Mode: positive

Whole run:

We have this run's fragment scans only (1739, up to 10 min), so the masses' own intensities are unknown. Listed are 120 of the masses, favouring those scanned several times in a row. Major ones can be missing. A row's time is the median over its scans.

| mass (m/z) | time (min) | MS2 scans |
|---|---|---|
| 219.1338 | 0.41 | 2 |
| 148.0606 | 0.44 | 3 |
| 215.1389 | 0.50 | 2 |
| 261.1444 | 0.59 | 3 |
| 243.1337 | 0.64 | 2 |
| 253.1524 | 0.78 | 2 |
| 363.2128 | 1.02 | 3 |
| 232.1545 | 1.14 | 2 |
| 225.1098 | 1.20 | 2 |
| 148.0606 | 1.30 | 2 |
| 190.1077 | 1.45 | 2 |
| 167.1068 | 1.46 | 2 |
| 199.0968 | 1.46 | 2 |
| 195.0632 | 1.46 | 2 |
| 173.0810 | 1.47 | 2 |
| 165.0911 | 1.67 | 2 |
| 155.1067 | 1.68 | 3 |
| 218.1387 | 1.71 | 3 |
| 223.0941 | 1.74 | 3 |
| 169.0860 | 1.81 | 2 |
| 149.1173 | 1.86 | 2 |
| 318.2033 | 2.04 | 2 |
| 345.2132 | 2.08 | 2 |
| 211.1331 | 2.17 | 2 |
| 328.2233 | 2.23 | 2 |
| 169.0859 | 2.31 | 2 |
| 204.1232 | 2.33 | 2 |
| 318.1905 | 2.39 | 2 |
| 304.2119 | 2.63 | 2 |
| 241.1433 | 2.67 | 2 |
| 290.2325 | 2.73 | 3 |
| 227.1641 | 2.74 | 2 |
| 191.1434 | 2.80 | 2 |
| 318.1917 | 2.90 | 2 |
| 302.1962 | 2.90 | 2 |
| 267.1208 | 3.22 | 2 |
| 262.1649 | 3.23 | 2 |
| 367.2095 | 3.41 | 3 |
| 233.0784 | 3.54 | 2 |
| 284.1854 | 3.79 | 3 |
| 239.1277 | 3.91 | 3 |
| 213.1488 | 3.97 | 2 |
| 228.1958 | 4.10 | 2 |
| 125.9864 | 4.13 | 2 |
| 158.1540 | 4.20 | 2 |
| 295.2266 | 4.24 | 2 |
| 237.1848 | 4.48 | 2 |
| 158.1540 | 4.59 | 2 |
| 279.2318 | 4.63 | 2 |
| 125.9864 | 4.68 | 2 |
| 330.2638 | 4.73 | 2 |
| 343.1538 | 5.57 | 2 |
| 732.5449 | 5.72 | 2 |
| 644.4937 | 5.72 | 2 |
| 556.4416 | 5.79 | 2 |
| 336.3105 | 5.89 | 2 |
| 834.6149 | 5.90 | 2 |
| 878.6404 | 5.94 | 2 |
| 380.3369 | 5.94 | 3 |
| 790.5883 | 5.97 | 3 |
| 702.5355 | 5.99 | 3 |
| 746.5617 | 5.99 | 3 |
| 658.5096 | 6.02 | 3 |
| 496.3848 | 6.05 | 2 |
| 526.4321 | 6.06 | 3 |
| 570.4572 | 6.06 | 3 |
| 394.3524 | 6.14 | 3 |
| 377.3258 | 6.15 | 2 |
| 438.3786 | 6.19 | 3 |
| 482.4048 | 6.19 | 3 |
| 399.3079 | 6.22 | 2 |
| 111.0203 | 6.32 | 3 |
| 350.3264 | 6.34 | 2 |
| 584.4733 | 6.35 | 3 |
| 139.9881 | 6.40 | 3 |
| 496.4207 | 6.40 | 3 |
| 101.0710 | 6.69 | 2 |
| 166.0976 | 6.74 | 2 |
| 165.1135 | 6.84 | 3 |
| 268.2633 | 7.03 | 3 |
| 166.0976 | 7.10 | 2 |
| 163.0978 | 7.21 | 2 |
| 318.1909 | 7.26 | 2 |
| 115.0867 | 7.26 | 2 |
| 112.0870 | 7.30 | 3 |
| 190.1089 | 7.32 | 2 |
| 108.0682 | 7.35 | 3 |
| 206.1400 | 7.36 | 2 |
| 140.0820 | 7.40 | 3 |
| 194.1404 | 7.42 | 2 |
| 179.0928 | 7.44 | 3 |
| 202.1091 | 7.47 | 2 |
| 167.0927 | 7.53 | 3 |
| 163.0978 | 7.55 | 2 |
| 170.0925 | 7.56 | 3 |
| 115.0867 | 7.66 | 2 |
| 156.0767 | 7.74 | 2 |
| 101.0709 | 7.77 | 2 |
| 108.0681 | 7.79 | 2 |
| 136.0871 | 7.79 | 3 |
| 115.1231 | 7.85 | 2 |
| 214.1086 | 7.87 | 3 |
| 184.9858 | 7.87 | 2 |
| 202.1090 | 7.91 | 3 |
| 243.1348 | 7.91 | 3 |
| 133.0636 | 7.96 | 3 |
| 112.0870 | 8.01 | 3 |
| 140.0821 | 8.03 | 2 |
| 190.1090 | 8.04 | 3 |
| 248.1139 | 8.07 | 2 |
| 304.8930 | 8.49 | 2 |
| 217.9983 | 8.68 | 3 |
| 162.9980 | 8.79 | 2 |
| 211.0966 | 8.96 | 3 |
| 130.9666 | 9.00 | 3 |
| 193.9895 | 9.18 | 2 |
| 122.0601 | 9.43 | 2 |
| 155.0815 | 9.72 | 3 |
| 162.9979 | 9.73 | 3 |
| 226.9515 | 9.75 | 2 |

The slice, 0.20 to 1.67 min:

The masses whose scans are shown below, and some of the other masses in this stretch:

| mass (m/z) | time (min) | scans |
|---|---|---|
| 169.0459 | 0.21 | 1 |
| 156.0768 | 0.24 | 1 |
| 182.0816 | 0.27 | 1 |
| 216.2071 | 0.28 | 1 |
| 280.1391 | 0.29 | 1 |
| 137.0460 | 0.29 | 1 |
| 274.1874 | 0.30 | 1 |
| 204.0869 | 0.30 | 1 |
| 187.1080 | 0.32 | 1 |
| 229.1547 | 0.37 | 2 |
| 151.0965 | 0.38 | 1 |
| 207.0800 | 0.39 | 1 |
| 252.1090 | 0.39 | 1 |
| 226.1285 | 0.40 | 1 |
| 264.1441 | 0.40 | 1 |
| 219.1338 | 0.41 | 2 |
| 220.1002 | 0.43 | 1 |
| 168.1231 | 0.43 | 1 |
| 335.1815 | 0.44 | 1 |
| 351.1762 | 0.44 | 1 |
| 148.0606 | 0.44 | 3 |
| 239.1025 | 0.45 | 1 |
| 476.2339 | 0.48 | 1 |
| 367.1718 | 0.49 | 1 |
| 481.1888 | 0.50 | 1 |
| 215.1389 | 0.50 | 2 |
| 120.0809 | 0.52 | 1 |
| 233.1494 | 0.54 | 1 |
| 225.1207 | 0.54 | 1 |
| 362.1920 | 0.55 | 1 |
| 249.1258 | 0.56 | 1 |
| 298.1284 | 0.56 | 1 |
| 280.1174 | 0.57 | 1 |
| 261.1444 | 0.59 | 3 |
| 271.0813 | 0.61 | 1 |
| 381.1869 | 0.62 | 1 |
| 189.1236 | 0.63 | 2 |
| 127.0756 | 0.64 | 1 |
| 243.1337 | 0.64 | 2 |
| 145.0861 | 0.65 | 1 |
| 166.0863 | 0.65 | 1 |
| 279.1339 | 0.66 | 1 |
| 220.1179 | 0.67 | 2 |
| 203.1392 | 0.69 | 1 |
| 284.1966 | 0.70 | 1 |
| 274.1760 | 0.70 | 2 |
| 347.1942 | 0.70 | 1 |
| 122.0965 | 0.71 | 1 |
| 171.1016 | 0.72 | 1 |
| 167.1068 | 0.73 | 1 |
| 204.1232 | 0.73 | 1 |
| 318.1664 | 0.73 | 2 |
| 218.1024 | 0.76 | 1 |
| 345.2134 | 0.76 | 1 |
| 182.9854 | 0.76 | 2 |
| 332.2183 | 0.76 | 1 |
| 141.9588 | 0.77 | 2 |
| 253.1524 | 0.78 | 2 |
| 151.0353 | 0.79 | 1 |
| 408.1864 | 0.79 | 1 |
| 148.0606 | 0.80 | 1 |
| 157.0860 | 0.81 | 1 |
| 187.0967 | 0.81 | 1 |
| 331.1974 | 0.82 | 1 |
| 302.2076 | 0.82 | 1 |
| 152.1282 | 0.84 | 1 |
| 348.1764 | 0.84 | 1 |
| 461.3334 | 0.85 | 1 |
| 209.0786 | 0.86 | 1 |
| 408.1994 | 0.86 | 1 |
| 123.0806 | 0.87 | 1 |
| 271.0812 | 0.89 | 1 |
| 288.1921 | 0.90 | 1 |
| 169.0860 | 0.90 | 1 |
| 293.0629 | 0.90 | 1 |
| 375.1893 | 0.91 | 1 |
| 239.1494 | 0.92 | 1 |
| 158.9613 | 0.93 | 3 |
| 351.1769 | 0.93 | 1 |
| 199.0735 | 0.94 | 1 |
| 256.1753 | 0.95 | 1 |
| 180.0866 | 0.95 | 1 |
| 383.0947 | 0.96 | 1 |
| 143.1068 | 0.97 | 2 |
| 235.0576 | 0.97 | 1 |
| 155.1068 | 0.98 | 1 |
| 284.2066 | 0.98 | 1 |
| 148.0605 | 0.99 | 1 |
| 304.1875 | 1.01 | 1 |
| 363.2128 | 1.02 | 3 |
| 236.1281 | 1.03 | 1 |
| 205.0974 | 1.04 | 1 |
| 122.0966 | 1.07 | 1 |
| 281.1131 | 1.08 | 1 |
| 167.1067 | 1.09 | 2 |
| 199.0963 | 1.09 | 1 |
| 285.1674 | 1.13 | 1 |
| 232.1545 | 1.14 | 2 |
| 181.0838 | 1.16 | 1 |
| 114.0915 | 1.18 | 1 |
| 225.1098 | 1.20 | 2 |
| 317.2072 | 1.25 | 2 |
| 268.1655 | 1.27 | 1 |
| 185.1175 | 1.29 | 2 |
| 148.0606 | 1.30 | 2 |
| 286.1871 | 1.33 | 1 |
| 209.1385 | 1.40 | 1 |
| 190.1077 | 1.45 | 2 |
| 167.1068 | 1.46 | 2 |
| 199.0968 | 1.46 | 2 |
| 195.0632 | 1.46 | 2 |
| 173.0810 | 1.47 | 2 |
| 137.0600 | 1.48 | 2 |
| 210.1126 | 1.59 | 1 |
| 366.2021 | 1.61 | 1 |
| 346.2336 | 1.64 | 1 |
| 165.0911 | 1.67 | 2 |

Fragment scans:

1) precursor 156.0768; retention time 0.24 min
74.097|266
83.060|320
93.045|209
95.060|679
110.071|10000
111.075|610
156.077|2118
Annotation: histidine, NC(Cc1c[nH]cn1)C(=O)O; C6H9N3O2, [M+H]+. No standard was run. Class: Carboxylic acids and derivatives.
Ranked candidates for C6H9N3O2 [M+H]+: histidine, NC(Cc1c[nH]cn1)C(=O)O 0.91 | something else 0.09
Assigned peaks: 95.060 C5H7N2+ loss of CH3NO2 | 110.071 C5H8N3+ histidine immonium | 156.077 C6H10N3O2+ (precursor)

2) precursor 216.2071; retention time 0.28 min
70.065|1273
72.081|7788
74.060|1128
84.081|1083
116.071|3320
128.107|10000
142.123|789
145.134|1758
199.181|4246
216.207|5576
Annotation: Ion C11H26N3O+, likely [M+H]+ of C11H25N3O; structure open. Class: Carboximidic acids and derivatives.
Ranked candidates for C11H25N3O [M+H]+: CCCC(=O)NCCCNCCCCN (in silico) 0.11 | N-[3-(4-aminobutylamino)propyl]-2-methylpropanamide, CC(C)C(=O)NCCCNCCCCN (in silico) 0.04 | something else 0.85
Assigned peaks: 70.065 C4H8N+ loss of C7H18N2O | 72.081 C4H10N+ loss of C7H16N2O | 74.060 C3H8NO+ loss of C8H18N2 | 84.081 C5H10N+ loss of C6H16N2O | 128.107 C7H14NO+ loss of C4H12N2 | 142.123 C8H16NO+ loss of C3H10N2 | 145.134 C7H17N2O+ loss of C4H9N | 199.181 C11H23N2O+ loss of NH3 | 216.207 C11H26N3O+ (precursor)

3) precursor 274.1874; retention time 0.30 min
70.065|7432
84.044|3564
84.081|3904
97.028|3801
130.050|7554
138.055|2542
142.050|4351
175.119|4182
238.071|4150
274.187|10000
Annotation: Ion C11H24N5O3+, likely [M+H]+ of C11H23N5O3; structure open. Class: Carboxylic acids and derivatives.
Assigned peaks: 70.065 C4H8N+ | 84.044 C4H6NO+ loss of C7H18N4O2 | 84.081 C5H10N+ loss of C6H14N4O3 | 97.028 C5H5O2+ loss of C6H19N5O | 130.050 C5H8NO3+ loss of C6H16N4 | 138.055 C7H8NO2+ | 142.050 C6H8NO3+ loss of C5H16N4 | 175.119 C6H15N4O2+ loss of C5H9NO | 274.187 C11H24N5O3+ (precursor)

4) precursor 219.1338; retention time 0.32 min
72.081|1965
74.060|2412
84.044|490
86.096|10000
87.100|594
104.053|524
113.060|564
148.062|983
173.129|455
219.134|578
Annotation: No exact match. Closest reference: Leu-Glu, CC(C)CC(N)C(=O)NC(CCC(=O)O)C(=O)O ([M+H]+ 261.1445), shifted by -42.0106 (-C2H2O). 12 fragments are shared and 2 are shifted. So [M+H]+ of C9H18N2O4. The formula is firmer than the structure.
Assigned peaks: 72.081 C4H10N+ loss of C5H9NO4 | 74.060 C3H8NO+ loss of C6H11NO3 | 84.044 C4H6NO+ loss of C5H13NO3 | 86.096 C5H12N+ loss of C4H7NO4 | 173.129 C8H17N2O2+ loss of CH2O2 | 219.134 C9H19N2O4+ (precursor)

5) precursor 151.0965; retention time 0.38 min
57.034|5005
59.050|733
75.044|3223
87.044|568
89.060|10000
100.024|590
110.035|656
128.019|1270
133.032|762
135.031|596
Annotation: Ion C6H15O4+, likely [M+H]+ of C6H14O4; structure open.
Assigned peaks: 57.034 C3H5O+ | 59.050 C3H7O+ loss of C3H8O3 | 75.044 C3H7O2+ loss of C3H8O2 | 87.044 C4H7O2+ | 89.060 C4H9O2+ loss of C2H6O2

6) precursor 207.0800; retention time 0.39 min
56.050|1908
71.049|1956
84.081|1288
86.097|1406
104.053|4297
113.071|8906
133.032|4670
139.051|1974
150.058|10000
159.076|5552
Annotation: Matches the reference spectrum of Glycyl-dl-methionine. Formula C7H14N2O3S, ion [M+H]+, structure CSCCC(NC(=O)CN)C(=O)O. Compound class: Organic acids and derivatives / Carboxylic acids and derivatives.
Assigned peaks: 56.050 C3H6N+ loss of C4H9NO3S | 84.081 C5H10N+ loss of C2H5NO3S | 86.097 C5H12N+ loss of C2H3NO3S | 104.053 C4H10NS+ loss of C3H5NO3 | 113.071 C5H9N2O+ loss of C2H6O2S | 133.032 C5H9O2S+ (piece *C(CCSC)C(=O)O) | 150.058 C5H12NO2S+ (piece *NC(CCSC)C(=O)O) | 159.076 C6H11N2O3+ loss of CH4S

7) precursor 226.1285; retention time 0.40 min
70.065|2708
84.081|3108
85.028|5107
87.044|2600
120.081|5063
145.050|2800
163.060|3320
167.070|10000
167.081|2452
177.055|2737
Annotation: Best ion formula, uncertain: C8H20NO6+.

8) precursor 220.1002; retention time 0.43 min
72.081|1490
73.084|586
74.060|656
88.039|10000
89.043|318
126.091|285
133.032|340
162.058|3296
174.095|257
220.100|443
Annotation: Ion C9H18NO3S+, likely [M+H]+ of C9H17NO3S; structure open.
Assigned peaks: 72.081 C4H10N+ loss of C5H8O3S | 74.060 C3H8NO+ loss of C6H10O2S | 88.039 C3H6NO2+ loss of C6H12OS | 162.058 C6H12NO2S+ loss of C3H6O | 220.100 C9H18NO3S+ (precursor)

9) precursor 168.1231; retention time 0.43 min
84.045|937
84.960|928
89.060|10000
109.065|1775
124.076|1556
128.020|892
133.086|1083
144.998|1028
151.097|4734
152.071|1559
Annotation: Elutes with scan 5, and the two masses fit one molecule, C6H14O4, as [M+H]+ there and [M+NH4]+ here. Likely Triethylene glycol, OCCOCCOCCO (C6H14O4, [M+NH4]+).
Ranked candidates for C6H14O4 [M+NH4]+: Triethylene glycol, OCCOCCOCCO 0.70 | something else 0.30
Assigned peaks: 89.060 C4H9O2+ (piece *CCOCCO) | 133.086 C6H13O3+ loss of H2O + NH3 | 151.097 C6H15O4+ loss of NH3

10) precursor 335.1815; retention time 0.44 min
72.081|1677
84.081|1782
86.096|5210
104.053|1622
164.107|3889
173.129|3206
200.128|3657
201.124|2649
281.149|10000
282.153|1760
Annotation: Ion C14H27N2O7+; neutral C14H26N2O7, RDBE 3; structure open.
Assigned peaks: 72.081 C4H10N+ | 84.081 C5H10N+ | 86.096 C5H12N+ | 164.107 C10H14NO+ | 173.129 C8H17N2O2+ loss of C6H10O5 | 200.128 C10H18NO3+ loss of C4H9NO4 | 201.124 C9H17N2O3+ loss of C5H10O4 | 281.149 C14H21N2O4+ loss of 3 H2O

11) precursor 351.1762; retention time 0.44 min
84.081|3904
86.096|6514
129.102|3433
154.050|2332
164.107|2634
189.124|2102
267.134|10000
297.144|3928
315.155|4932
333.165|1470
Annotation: Ion C14H27N2O8+, likely [M+H]+ of C14H26N2O8; structure open. Class: Carboxylic acids and derivatives.
Ranked candidates for C14H26N2O8 [M+H]+: CC(C)CC(NCC(=O)C(O)C(O)C(O)CO)C(=O)NCC(=O)O (in silico) 0.10 | CC(C)CC(NC(C=O)C(O)C(O)C(O)CO)C(=O)NCC(=O)O (in silico) 0.03 | something else 0.87
Assigned peaks: 84.081 C5H10N+ | 86.096 C5H12N+ | 129.102 C6H13N2O+ | 154.050 C7H8NO3+ | 164.107 C10H14NO+ | 189.124 C8H17N2O3+ loss of C6H10O5 | 267.134 C13H19N2O4+ | 297.144 C14H21N2O5+ loss of 3 H2O | 315.155 C14H23N2O6+ loss of 2 H2O | 333.165 C14H25N2O7+ loss of H2O

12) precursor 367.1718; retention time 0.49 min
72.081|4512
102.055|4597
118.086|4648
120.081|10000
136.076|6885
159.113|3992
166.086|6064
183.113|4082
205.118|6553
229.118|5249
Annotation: Formula candidates: C14H27N2O9+, score 0.23; C15H31N2O4S2+, score 0.11. Losses from the precursor: C6H10O5 to 205.118. By mass alone: 159.113 C7H15N2O2+, 136.076 C8H10NO+, 120.081 C8H10N+, 118.086 C5H12NO2+, 102.055 C4H8NO2+, 72.081 C4H10N+.

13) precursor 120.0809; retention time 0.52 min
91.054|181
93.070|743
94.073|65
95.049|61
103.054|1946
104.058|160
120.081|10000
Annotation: The ion is C8H10N+.
Assigned peaks: 91.054 C7H7+ loss of CH3N | 93.070 C7H9+ loss of HCN | 103.054 C8H7+ loss of NH3 | 120.081 C8H10N+ (precursor)

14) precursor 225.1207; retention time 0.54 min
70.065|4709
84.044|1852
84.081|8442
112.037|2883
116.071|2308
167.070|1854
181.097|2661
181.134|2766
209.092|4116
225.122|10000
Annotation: The ion is C9H18N2NaO3+.
Ranked candidates for C9H18N2O3 [M+Na]+: Ala-Leu, CC(C)CC(NC(=O)C(C)N)C(=O)O 0.07 | Leu-ala, CC(C)CC(N)C(=O)NC(C)C(=O)O 0.04 | Ala-Ile, CCC(C)C(NC(=O)C(C)N)C(=O)O 0.04 | something else 0.85
Assigned peaks: 70.065 C4H8N+ loss of C5H10NNaO3 | 84.044 C4H6NO+ loss of C5H12NNaO2 | 84.081 C5H10N+ loss of C4H8NNaO3 | 112.037 C3H7NNaO2+ loss of C6H11NO | 116.071 C5H10NO2+ loss of C4H8NNaO | 225.122 C9H18N2NaO3+ (precursor)

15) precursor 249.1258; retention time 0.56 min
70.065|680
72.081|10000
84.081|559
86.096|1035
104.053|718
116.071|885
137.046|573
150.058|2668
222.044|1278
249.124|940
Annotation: [M+H]+ of C10H20N2O3S; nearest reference CSCCC(NC(=O)C(N)C(C)C)C(=O)O, or a close isomer.
Assigned peaks: 70.065 C4H8N+ loss of C6H13NO3S | 72.081 C4H10N+ loss of C6H11NO3S | 84.081 C5H10N+ loss of C5H11NO3S | 86.096 C5H12N+ loss of C5H9NO3S | 104.053 C4H10NS+ loss of C6H11NO3 | 150.058 C5H12NO2S+ loss of C5H9NO | 249.124 C10H21N2O3S+ (precursor)

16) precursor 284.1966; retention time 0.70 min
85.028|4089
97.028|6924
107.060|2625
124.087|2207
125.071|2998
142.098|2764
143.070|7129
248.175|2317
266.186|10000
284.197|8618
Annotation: Ion C14H26N3O3+, likely [M+H]+ of C14H25N3O3; structure open. A better scan would help confirm this.
Assigned peaks: 85.028 C4H5O2+ loss of C10H21N3O | 97.028 C5H5O2+ loss of C9H21N3O | 107.060 C6H7N2+ loss of C8H19NO3 | 124.087 C6H10N3+ loss of C8H16O3 | 125.071 C6H9N2O+ loss of C8H17NO2 | 142.098 C6H12N3O+ loss of C8H14O2 | 143.070 C7H11O3+ loss of C7H15N3 | 248.175 C14H22N3O+ loss of 2 H2O | 266.186 C14H24N3O2+ loss of H2O | 284.197 C14H26N3O3+ (precursor)

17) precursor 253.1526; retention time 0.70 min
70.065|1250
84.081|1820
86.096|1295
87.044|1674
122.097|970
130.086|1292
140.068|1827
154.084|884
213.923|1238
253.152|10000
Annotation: Ion C11H22N2NaO3+, likely [M+Na]+ of C11H22N2O3; structure open. A better scan would help confirm this.
Assigned peaks: 70.065 C4H8N+ loss of C7H14NNaO3 | 84.081 C5H10N+ loss of C6H12NNaO3 | 86.096 C5H12N+ loss of C6H10NNaO3 | 87.044 C4H7O2+ loss of C7H15N2NaO | 122.097 C8H12N+ | 130.086 C6H12NO2+ loss of C5H10NNaO | 140.068 C5H11NNaO2+ loss of C6H11NO | 154.084 C6H13NNaO2+ loss of C5H9NO | 253.152 C11H22N2NaO3+ (precursor)

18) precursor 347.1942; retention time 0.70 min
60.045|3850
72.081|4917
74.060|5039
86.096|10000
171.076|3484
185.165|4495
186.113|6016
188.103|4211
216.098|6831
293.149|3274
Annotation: By mass alone: 171.076 C7H11N2O3+, 86.096 C5H12N+, 74.060 C3H8NO+, 72.081 C4H10N+, 60.045 C2H6NO+.

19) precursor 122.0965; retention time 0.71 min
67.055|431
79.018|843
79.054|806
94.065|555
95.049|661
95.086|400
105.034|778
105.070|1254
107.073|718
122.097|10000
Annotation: Ion C8H12N+, likely [M+H]+ of C8H11N; structure open.
Assigned peaks: 67.055 C5H7+ loss of C3H5N | 79.054 C6H7+ loss of C2H5N | 94.065 C6H8N+ loss of C2H4 | 95.086 C7H11+ loss of HCN | 105.070 C8H9+ loss of NH3 | 107.073 C7H9N+• | 122.097 C8H12N+ (precursor)

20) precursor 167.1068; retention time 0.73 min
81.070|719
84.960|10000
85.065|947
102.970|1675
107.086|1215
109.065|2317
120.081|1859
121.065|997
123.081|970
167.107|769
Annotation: Losses from the precursor: C2H4O2 to 107.086. By mass alone: 123.081 C8H11O+, 121.065 C8H9O+, 120.081 C8H10N+, 109.065 C7H9O+, 107.086 C8H11+, 85.065 C5H9O+, 81.070 C6H9+.

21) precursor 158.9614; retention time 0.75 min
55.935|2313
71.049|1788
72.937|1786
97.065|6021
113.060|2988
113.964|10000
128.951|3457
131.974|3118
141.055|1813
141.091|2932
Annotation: Likely salt cluster ion.

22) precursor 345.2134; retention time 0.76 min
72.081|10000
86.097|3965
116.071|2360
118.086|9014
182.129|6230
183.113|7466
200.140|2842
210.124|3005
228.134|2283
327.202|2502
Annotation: [M+H]+ of C15H28N4O5; a weak lead is Gln-Val-Val, CC(C)C(NC(=O)C(NC(=O)C(N)CCC(N)=O)C(C)C)C(=O)O or something close to it.
Ranked candidates for C15H28N4O5 [M+H]+: Gln-Val-Val, CC(C)C(NC(=O)C(NC(=O)C(N)CCC(N)=O)C(C)C)C(=O)O 0.39 | something else 0.61
Assigned peaks: 72.081 C4H10N+ | 86.097 C5H12N+ | 116.071 C5H10NO2+ | 118.086 C5H12NO2+ | 182.129 C9H16N3O+ loss of C6H13NO4 | 183.113 C9H15N2O2+ loss of C6H14N2O3 | 200.140 C9H18N3O2+ loss of C6H11NO3 | 210.124 C10H16N3O2+ loss of C5H13NO3 | 228.134 C10H18N3O3+ loss of C5H11NO2 | 327.202 C15H27N4O4+ loss of H2O

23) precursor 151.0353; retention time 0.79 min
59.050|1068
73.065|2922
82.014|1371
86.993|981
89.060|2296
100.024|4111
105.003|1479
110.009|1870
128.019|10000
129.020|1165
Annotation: Likely magnesium adduct ion: MgC5H7N2O2+.

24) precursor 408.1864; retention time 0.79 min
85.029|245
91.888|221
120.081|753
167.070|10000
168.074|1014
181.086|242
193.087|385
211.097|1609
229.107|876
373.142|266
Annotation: [M+NH4]+ of C17H26O10; a weak lead is COc1cc(CC(O)CO)cc(OC)c1OC1OC(CO)C(O)C(O)C1O or something close to it.
Assigned peaks: 167.070 C9H11O3+ | 211.097 C11H15O4+ loss of C6H15NO6 | 229.107 C11H17O5+ loss of C6H13NO5

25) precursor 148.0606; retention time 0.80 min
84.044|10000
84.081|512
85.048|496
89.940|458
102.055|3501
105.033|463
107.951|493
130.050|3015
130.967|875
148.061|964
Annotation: [M+H]+ of C5H9NO4; probably glutamic acid, NC(CCC(=O)O)C(=O)O or a near isomer. Class: Carboxylic acids and derivatives.
Ranked candidates for C5H9NO4 [M+H]+: glutamic acid, NC(CCC(=O)O)C(=O)O 0.46 | something else 0.54
Assigned peaks: 84.044 C4H6NO+ loss of CH2O2 + H2O | 102.055 C4H8NO2+ loss of CH2O2 | 130.050 C5H8NO3+ loss of H2O | 148.061 C5H10NO4+ (precursor)

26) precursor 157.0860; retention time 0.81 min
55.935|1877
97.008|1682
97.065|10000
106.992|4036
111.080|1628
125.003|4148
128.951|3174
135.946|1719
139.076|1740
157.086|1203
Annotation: Ion C8H13O3+, likely [M+H]+ of C8H12O3; structure open. Much of the strong signal is not assigned to this ion.

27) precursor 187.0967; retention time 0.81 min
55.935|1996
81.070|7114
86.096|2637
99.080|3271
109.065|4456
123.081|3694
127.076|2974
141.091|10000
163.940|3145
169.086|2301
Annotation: Losses from the precursor: H2O to 169.086, CH2O2 to 141.091, C2H4O2 to 127.076, CH2O2 + H2O to 123.081. By mass alone: 141.091 C8H13O2+, 127.076 C7H11O2+, 123.081 C8H11O+, 109.065 C7H9O+, 99.080 C6H11O+, 81.070 C6H9+.

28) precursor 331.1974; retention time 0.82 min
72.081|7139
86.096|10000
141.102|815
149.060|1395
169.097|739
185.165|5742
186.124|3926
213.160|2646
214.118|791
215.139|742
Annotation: [M+H]+ of C14H26N4O5; a weak lead is Asn-Val-Val, CC(C)C(NC(=O)C(NC(=O)C(N)CC(N)=O)C(C)C)C(=O)O or something close to it.
Ranked candidates for C14H26N4O5 [M+H]+: Asn-Val-Val, CC(C)C(NC(=O)C(NC(=O)C(N)CC(N)=O)C(C)C)C(=O)O 0.37 | something else 0.63
Assigned peaks: 72.081 C4H10N+ | 86.096 C5H12N+ | 141.102 C7H13N2O+ loss of C7H14N2O4 | 149.060 C9H9O2+ | 169.097 C8H13N2O2+ loss of C6H14N2O3 | 185.165 C10H21N2O+ loss of C4H6N2O4 | 186.124 C8H16N3O2+ loss of C6H11NO3 | 213.160 C11H21N2O2+ loss of C3H6N2O3 | 214.118 C9H16N3O3+ loss of C5H11NO2 | 215.139 C10H19N2O3+ loss of C4H8N2O2

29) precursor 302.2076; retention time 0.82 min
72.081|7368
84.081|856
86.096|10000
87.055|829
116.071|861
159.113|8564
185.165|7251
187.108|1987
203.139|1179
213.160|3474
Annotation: [M+H]+ of C14H27N3O4; a weak lead is Val-Ala-Ile, CCC(C)C(NC(=O)C(C)NC(=O)C(N)C(C)C)C(=O)O or something close to it. Class: Polypeptides.
Assigned peaks: 72.081 C4H10N+ | 84.081 C5H10N+ | 86.096 C5H12N+ | 87.055 C3H7N2O+ | 116.071 C5H10NO2+ loss of C9H18N2O2 | 159.113 C7H15N2O2+ loss of C7H13NO2 | 185.165 C10H21N2O+ loss of C4H7NO3 | 187.108 C8H15N2O3+ loss of C6H13NO | 203.139 C9H19N2O3+ loss of C5H9NO | 213.160 C11H21N2O2+ loss of C3H7NO2

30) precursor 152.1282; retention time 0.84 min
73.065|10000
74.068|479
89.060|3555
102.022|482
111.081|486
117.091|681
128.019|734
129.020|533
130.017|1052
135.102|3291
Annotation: [M+NH4]+ of C6H14O3; best candidate, uncertain: 2-(2-Ethoxyethoxy)ethanol, CCOCCOCCO. Class: Organooxygen compounds.
Ranked candidates for C6H14O3 [M+NH4]+: 2-(2-Ethoxyethoxy)ethanol, CCOCCOCCO 0.70 | something else 0.30
Assigned peaks: 73.065 C4H9O+ | 89.060 C4H9O2+ | 117.091 C6H13O2+ loss of H2O + NH3 | 135.102 C6H15O3+ loss of NH3

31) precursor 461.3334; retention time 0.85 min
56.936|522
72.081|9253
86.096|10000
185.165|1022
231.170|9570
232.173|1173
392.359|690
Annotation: Appears at about the same time as scan 17, and the two masses fit one molecule, C11H22N2O3, as [M+Na]+ there and [2M+H]+ here. The ion is then C22H45N4O6+.
Assigned peaks: 72.081 C4H10N+ | 86.096 C5H12N+ | 185.165 C10H21N2O+ | 231.170 C11H23N2O3+

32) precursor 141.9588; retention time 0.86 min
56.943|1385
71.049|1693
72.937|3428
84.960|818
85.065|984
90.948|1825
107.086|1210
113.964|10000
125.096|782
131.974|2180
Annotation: Likely inorganic or metal-containing ion.

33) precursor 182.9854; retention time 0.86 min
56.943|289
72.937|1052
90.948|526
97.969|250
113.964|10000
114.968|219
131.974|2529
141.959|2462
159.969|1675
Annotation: Likely inorganic or metal-containing ion.

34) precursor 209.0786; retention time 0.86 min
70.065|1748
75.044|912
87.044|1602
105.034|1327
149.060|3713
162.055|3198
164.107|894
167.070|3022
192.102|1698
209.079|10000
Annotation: By mass alone: 87.044 C4H7O2+, 75.044 C3H7O2+, 70.065 C4H8N+.

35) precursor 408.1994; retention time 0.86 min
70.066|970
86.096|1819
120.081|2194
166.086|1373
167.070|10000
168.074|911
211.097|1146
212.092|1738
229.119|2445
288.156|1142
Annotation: Best ion formula, uncertain: C16H30N3O9+. A better scan would help confirm this.
Assigned peaks: 70.066 C4H8N+ | 86.096 C5H12N+ | 120.081 C8H10N+ | 166.086 C9H12NO2+ | 167.070 C9H11O3+ | 211.097 C11H15O4+ loss of C5H15N3O5 | 212.092 C10H14NO4+ loss of C6H16N2O5 | 229.119 C10H17N2O4+ loss of C6H13NO5 | 288.156 C12H22N3O5+ loss of C4H8O4

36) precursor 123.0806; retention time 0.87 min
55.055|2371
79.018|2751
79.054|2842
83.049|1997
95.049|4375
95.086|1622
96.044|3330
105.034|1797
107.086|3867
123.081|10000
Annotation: Ion C8H11O+, likely [M+H]+ of C8H10O; structure open.

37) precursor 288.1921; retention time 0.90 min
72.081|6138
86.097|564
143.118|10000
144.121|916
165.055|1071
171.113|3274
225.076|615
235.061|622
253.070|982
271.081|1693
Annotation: [M+H]+ of C13H25N3O4; a weak lead is Ala-Val-Val, CC(N)C(=O)NC(C(=O)NC(C(=O)O)C(C)C)C(C)C or something close to it.
Assigned peaks: 72.081 C4H10N+ | 86.097 C5H12N+ | 143.118 C7H15N2O+ loss of C6H11NO3 | 171.113 C8H15N2O2+ loss of C5H11NO2

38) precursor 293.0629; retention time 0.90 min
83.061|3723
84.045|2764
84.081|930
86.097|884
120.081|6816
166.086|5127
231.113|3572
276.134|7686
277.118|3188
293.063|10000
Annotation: By mass alone: 86.097 C5H12N+, 84.081 C5H10N+, 84.045 C4H6NO+, 83.061 C4H7N2+.

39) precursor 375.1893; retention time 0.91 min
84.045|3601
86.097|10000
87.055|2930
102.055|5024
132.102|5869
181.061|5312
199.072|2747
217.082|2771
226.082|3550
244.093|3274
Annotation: Ion C15H27N4O7+, likely [M+H]+ of C15H26N4O7; structure open.
Ranked candidates for C15H26N4O7 [M+H]+: Asn-Glu-Ile, CCC(C)C(NC(=O)C(CCC(=O)O)NC(=O)C(N)CC(N)=O)C(=O)O 0.09 | Asn-Glu-Leu, CC(C)CC(NC(=O)C(CCC(=O)O)NC(=O)C(N)CC(N)=O)C(=O)O 0.06 | something else 0.85
Assigned peaks: 84.045 C4H6NO+ | 86.097 C5H12N+ | 87.055 C3H7N2O+ | 102.055 C4H8NO2+ | 132.102 C6H14NO2+ | 181.061 C8H9N2O3+ loss of C7H18N2O4 | 199.072 C8H11N2O4+ loss of C7H16N2O3 | 217.082 C8H13N2O5+ loss of C7H14N2O2 | 226.082 C9H12N3O4+ loss of C6H15NO3 | 244.093 C9H14N3O5+ loss of C6H13NO2

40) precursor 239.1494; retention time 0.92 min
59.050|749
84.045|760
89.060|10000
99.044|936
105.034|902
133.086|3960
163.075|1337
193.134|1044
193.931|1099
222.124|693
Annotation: [M+H]+ of C10H22O6; best candidate, uncertain: pentaethylene glycol, OCCOCCOCCOCCOCCO. A better scan would help confirm this.
Ranked candidates for C10H22O6 [M+H]+: pentaethylene glycol, OCCOCCOCCOCCOCCO 0.66 | something else 0.34
Assigned peaks: 59.050 C3H7O+ loss of C7H16O5 | 89.060 C4H9O2+ loss of C6H14O4 | 99.044 C5H7O2+ | 105.034 C7H5O+ | 133.086 C6H13O3+ loss of C4H10O3

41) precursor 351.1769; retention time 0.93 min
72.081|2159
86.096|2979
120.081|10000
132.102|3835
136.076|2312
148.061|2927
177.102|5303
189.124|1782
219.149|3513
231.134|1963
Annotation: Ion C14H27N2O8+, likely [M+H]+ of C14H26N2O8; structure open. A better scan would help confirm this.
Assigned peaks: 72.081 C4H10N+ | 86.096 C5H12N+ | 120.081 C8H10N+ | 132.102 C6H14NO2+ | 136.076 C8H10NO+ | 148.061 C5H10NO4+ | 177.102 C10H13N2O+ | 189.124 C8H17N2O3+ loss of C6H10O5 | 219.149 C13H19N2O+ | 231.134 C10H19N2O4+ loss of C4H8O4

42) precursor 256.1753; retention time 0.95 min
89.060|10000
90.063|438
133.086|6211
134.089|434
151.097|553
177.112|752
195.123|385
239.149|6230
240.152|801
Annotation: Appears at about the same time as scan 40, and the two masses fit one molecule, C10H22O6, as [M+H]+ there and [M+NH4]+ here. pentaethylene glycol, OCCOCCOCCOCCOCCO; C10H22O6, [M+NH4]+. No standard was run. Class: Organooxygen compounds.
Ranked candidates for C10H22O6 [M+NH4]+: pentaethylene glycol, OCCOCCOCCOCCOCCO 0.91 | something else 0.09
Assigned peaks: 89.060 C4H9O2+ (piece *CCOCCO) | 133.086 C6H13O3+ (piece *CCOCCOCCO) | 151.097 C6H15O4+ (piece *OCCOCCOCCO) | 177.112 C8H17O4+ (piece *CCOCCOCCOCCO) | 239.149 C10H23O6+ loss of NH3

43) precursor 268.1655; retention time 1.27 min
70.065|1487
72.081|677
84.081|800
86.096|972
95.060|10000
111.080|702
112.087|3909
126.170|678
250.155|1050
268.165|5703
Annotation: Ion C13H22N3O3+, likely [M+H]+ of C13H21N3O3; structure open. Class: Fatty Acyls.
Ranked candidates for C13H21N3O3 [M+H]+: O=C(O)CCCCCCC(=O)NCCc1cnc[nH]1 (in silico) 0.18 | something else 0.82
Assigned peaks: 70.065 C4H8N+ loss of C9H14N2O3 | 72.081 C4H10N+ loss of C9H12N2O3 | 84.081 C5H10N+ loss of C8H12N2O3 | 86.096 C5H12N+ loss of C8H10N2O3 | 95.060 C5H7N2+ loss of C8H15NO3 | 111.080 C7H11O+ loss of C6H11N3O2 | 112.087 C5H10N3+ loss of C8H12O3 | 250.155 C13H20N3O2+ loss of H2O | 268.165 C13H22N3O3+ (precursor)

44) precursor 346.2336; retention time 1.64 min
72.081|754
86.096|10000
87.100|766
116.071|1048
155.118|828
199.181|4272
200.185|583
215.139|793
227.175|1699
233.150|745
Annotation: Ion C16H32N3O5+, likely [M+H]+ of C16H31N3O5; structure open. Class: Polypeptides.
Assigned peaks: 72.081 C4H10N+ | 86.096 C5H12N+ | 116.071 C5H10NO2+ | 155.118 C8H15N2O+ loss of C8H17NO4 | 199.181 C11H23N2O+ loss of C5H9NO4 | 215.139 C10H19N2O3+ loss of C6H13NO2 | 227.175 C12H23N2O2+ loss of C4H9NO3 | 233.150 C10H21N2O4+ loss of C6H11NO

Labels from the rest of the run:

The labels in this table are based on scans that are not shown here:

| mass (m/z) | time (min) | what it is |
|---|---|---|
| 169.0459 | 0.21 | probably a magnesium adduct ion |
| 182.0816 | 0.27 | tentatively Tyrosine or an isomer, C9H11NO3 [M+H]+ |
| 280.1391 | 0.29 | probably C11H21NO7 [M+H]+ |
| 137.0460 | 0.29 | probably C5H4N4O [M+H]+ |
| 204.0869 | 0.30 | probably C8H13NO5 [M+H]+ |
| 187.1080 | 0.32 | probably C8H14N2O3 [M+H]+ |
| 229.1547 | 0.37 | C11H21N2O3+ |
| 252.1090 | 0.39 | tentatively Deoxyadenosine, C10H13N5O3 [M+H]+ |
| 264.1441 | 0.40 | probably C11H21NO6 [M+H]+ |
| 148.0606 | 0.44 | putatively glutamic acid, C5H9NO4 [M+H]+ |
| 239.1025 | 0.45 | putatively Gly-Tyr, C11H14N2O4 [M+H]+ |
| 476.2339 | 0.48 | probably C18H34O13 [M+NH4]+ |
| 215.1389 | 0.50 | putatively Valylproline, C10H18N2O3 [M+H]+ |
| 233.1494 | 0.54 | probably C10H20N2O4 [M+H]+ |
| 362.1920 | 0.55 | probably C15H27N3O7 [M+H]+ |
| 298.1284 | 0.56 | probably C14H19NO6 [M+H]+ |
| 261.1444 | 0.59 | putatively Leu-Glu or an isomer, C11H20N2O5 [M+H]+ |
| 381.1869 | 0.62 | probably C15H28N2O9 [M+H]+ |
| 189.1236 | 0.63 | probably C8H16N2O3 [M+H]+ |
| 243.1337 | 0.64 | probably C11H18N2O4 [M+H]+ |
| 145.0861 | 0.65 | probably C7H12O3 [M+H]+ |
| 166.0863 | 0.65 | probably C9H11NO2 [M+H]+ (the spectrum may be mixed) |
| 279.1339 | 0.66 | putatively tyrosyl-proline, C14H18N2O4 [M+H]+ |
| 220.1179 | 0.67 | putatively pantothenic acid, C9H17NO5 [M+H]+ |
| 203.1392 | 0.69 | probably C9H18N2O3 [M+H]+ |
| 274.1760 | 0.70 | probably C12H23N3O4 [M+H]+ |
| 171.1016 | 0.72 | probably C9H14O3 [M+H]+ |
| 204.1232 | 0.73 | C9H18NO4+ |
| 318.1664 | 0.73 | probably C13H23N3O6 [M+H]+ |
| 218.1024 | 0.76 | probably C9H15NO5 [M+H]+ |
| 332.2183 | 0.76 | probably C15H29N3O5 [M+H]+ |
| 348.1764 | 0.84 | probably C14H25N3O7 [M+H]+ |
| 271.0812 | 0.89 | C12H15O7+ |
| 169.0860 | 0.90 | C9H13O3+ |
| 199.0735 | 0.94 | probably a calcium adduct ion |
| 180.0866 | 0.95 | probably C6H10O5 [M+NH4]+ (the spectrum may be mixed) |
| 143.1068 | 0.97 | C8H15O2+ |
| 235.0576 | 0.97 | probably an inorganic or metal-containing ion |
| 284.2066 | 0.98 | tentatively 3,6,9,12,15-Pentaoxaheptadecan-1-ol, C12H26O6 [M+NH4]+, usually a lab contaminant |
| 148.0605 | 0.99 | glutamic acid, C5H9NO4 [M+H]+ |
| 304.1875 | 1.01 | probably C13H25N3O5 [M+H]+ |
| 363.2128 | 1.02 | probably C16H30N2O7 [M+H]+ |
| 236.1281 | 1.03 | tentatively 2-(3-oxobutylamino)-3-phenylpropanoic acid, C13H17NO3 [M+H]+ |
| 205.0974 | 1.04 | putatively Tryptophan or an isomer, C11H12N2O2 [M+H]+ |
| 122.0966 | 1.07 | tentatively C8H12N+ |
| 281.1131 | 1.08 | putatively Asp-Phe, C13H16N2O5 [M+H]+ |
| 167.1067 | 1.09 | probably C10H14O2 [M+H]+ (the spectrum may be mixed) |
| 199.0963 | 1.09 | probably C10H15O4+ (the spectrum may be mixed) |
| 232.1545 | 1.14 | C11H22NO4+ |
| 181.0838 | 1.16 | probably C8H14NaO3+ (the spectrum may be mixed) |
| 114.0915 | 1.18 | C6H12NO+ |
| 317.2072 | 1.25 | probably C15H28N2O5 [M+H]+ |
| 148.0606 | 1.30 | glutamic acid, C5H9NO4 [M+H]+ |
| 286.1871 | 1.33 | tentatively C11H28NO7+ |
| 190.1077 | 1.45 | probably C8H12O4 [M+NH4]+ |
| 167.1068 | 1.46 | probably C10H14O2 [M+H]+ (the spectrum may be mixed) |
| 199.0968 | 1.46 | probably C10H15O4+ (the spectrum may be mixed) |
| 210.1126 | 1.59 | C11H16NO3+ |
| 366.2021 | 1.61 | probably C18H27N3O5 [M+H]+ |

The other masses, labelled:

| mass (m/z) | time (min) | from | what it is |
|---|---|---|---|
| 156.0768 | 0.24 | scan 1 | histidine, C6H9N3O2 [M+H]+ |
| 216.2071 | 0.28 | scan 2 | probably C11H25N3O [M+H]+ |
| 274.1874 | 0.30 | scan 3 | probably C11H23N5O3 [M+H]+ |
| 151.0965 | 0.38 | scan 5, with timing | probably [M+H]+ of the molecule that gives 168.1231 (likely Triethylene glycol), usually a lab contaminant |
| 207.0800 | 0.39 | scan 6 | putatively Glycyl-dl-methionine, C7H14N2O3S [M+H]+ |
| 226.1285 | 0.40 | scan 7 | tentatively C8H20NO6+ |
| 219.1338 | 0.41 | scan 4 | probably C9H18N2O4 [M+H]+ |
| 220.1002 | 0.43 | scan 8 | probably C9H17NO3S [M+H]+ |
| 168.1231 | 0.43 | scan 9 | likely Triethylene glycol, C6H14O4 [M+NH4]+, usually a lab contaminant |
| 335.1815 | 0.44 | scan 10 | C14H27N2O7+ |
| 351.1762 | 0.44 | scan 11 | probably C14H26N2O8 [M+H]+ |
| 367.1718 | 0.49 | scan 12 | unassigned |
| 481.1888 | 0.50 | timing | probably [M+Na]+ of the molecule that gives 476.2339 (C18H34O13) |
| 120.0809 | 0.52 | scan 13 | C8H10N+ |
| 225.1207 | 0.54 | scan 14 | C9H18N2NaO3+ |
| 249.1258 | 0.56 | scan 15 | tentatively CSCCC(NC(=O)C(N)C(C)C)C(=O)O or an isomer, C10H20N2O3S [M+H]+ |
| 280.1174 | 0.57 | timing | probably [M+H-H2O]+ of the molecule that gives 298.1284 (C14H19NO6) |
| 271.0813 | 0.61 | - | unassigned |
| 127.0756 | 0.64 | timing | probably [M+H-H2O]+ of the molecule that gives 145.0861 (C7H12O3) |
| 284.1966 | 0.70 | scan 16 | probably C14H25N3O3 [M+H]+ |
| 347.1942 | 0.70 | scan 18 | unassigned |
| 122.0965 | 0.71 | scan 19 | probably C8H11N [M+H]+ |
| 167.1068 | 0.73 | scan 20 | unassigned |
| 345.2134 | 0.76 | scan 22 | tentatively Gln-Val-Val or an isomer, C15H28N4O5 [M+H]+ |
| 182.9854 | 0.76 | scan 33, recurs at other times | probably an inorganic or metal-containing ion (perhaps background, or a peak's tail) |
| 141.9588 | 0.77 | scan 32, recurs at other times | probably an inorganic or metal-containing ion (perhaps background, or a peak's tail) |
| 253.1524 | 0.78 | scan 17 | probably C11H22N2O3 [M+Na]+ |
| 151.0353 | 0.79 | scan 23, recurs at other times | probably a magnesium adduct ion (perhaps background, or a peak's tail) |
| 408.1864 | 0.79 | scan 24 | tentatively COc1cc(CC(O)CO)cc(OC)c1OC1OC(CO)C(O)C(O)C1O or an isomer, C17H26O10 [M+NH4]+ |
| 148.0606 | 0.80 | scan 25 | likely glutamic acid or an isomer, C5H9NO4 [M+H]+ |
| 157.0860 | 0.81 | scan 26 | probably C8H12O3 [M+H]+ (the spectrum may be mixed) |
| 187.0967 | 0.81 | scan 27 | unassigned |
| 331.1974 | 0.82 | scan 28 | tentatively Asn-Val-Val or an isomer, C14H26N4O5 [M+H]+ |
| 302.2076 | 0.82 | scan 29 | tentatively Val-Ala-Ile or an isomer, C14H27N3O4 [M+H]+ |
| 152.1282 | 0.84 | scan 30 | tentatively 2-(2-Ethoxyethoxy)ethanol, C6H14O3 [M+NH4]+, usually a lab contaminant |
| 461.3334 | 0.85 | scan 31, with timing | probably [2M+H]+ of the molecule that gives 253.1524 (C11H22N2O3) |
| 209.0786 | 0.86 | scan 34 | unassigned |
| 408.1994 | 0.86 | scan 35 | tentatively C16H30N3O9+ |
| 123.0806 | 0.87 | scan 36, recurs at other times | probably C8H10O [M+H]+ (perhaps background, or a peak's tail) |
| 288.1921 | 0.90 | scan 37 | tentatively Ala-Val-Val or an isomer, C13H25N3O4 [M+H]+ |
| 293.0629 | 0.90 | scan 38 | unassigned |
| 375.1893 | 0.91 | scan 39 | probably C15H26N4O7 [M+H]+ |
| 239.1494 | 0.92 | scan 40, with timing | probably [M+H]+ of the molecule that gives 256.1753 (pentaethylene glycol), usually a lab contaminant |
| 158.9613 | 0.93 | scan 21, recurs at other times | probably a salt cluster ion (perhaps background, or a peak's tail) |
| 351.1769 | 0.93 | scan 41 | probably C14H26N2O8 [M+H]+ |
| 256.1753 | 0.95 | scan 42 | pentaethylene glycol, C10H22O6 [M+NH4]+, usually a lab contaminant |
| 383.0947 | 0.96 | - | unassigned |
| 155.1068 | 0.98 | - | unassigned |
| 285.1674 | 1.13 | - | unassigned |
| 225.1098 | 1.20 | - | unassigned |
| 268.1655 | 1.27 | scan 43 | probably C13H21N3O3 [M+H]+ |
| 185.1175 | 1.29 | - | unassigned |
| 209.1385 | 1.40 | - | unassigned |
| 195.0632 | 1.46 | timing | probably [M+Na]+ of the molecule that gives 190.1077 (C8H12O4) |
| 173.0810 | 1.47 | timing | probably [M+H]+ of the molecule that gives 190.1077 (C8H12O4) |
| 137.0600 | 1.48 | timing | probably [M+H-2H2O]+ of the molecule that gives 190.1077 (C8H12O4) |
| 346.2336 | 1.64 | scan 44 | probably C16H31N3O5 [M+H]+ |
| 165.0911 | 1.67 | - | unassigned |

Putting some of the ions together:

- At 0.43 min, 2 masses probably come from one molecule, likely Triethylene glycol (C6H14O4), usually a lab contaminant: 168.1231 [M+NH4]+ and 151.0965 [M+H]+.
- At 0.48 min, 2 masses probably come from one molecule, C18H34O13: 476.2339 [M+NH4]+ and 481.1888 [M+Na]+.
- At 0.56 min, 2 masses probably come from one molecule, C14H19NO6: 298.1284 [M+H]+ and 280.1174 [M+H-H2O]+.
- At 0.65 min, 2 masses probably come from one molecule, C7H12O3: 145.0861 [M+H]+ and 127.0756 [M+H-H2O]+.
- At 0.78 min, 2 masses probably come from one molecule, C11H22N2O3: 253.1524 [M+Na]+ and 461.3334 [2M+H]+.
- At 0.95 min, 2 masses probably come from one molecule, pentaethylene glycol (C10H22O6), usually a lab contaminant: 256.1753 [M+NH4]+ and 239.1494 [M+H]+.
- At 1.45 min, 4 masses probably come from one molecule, C8H12O4: 190.1077 [M+NH4]+, 173.0810 [M+H]+, 195.0632 [M+Na]+ and 137.0600 [M+H-2H2O]+.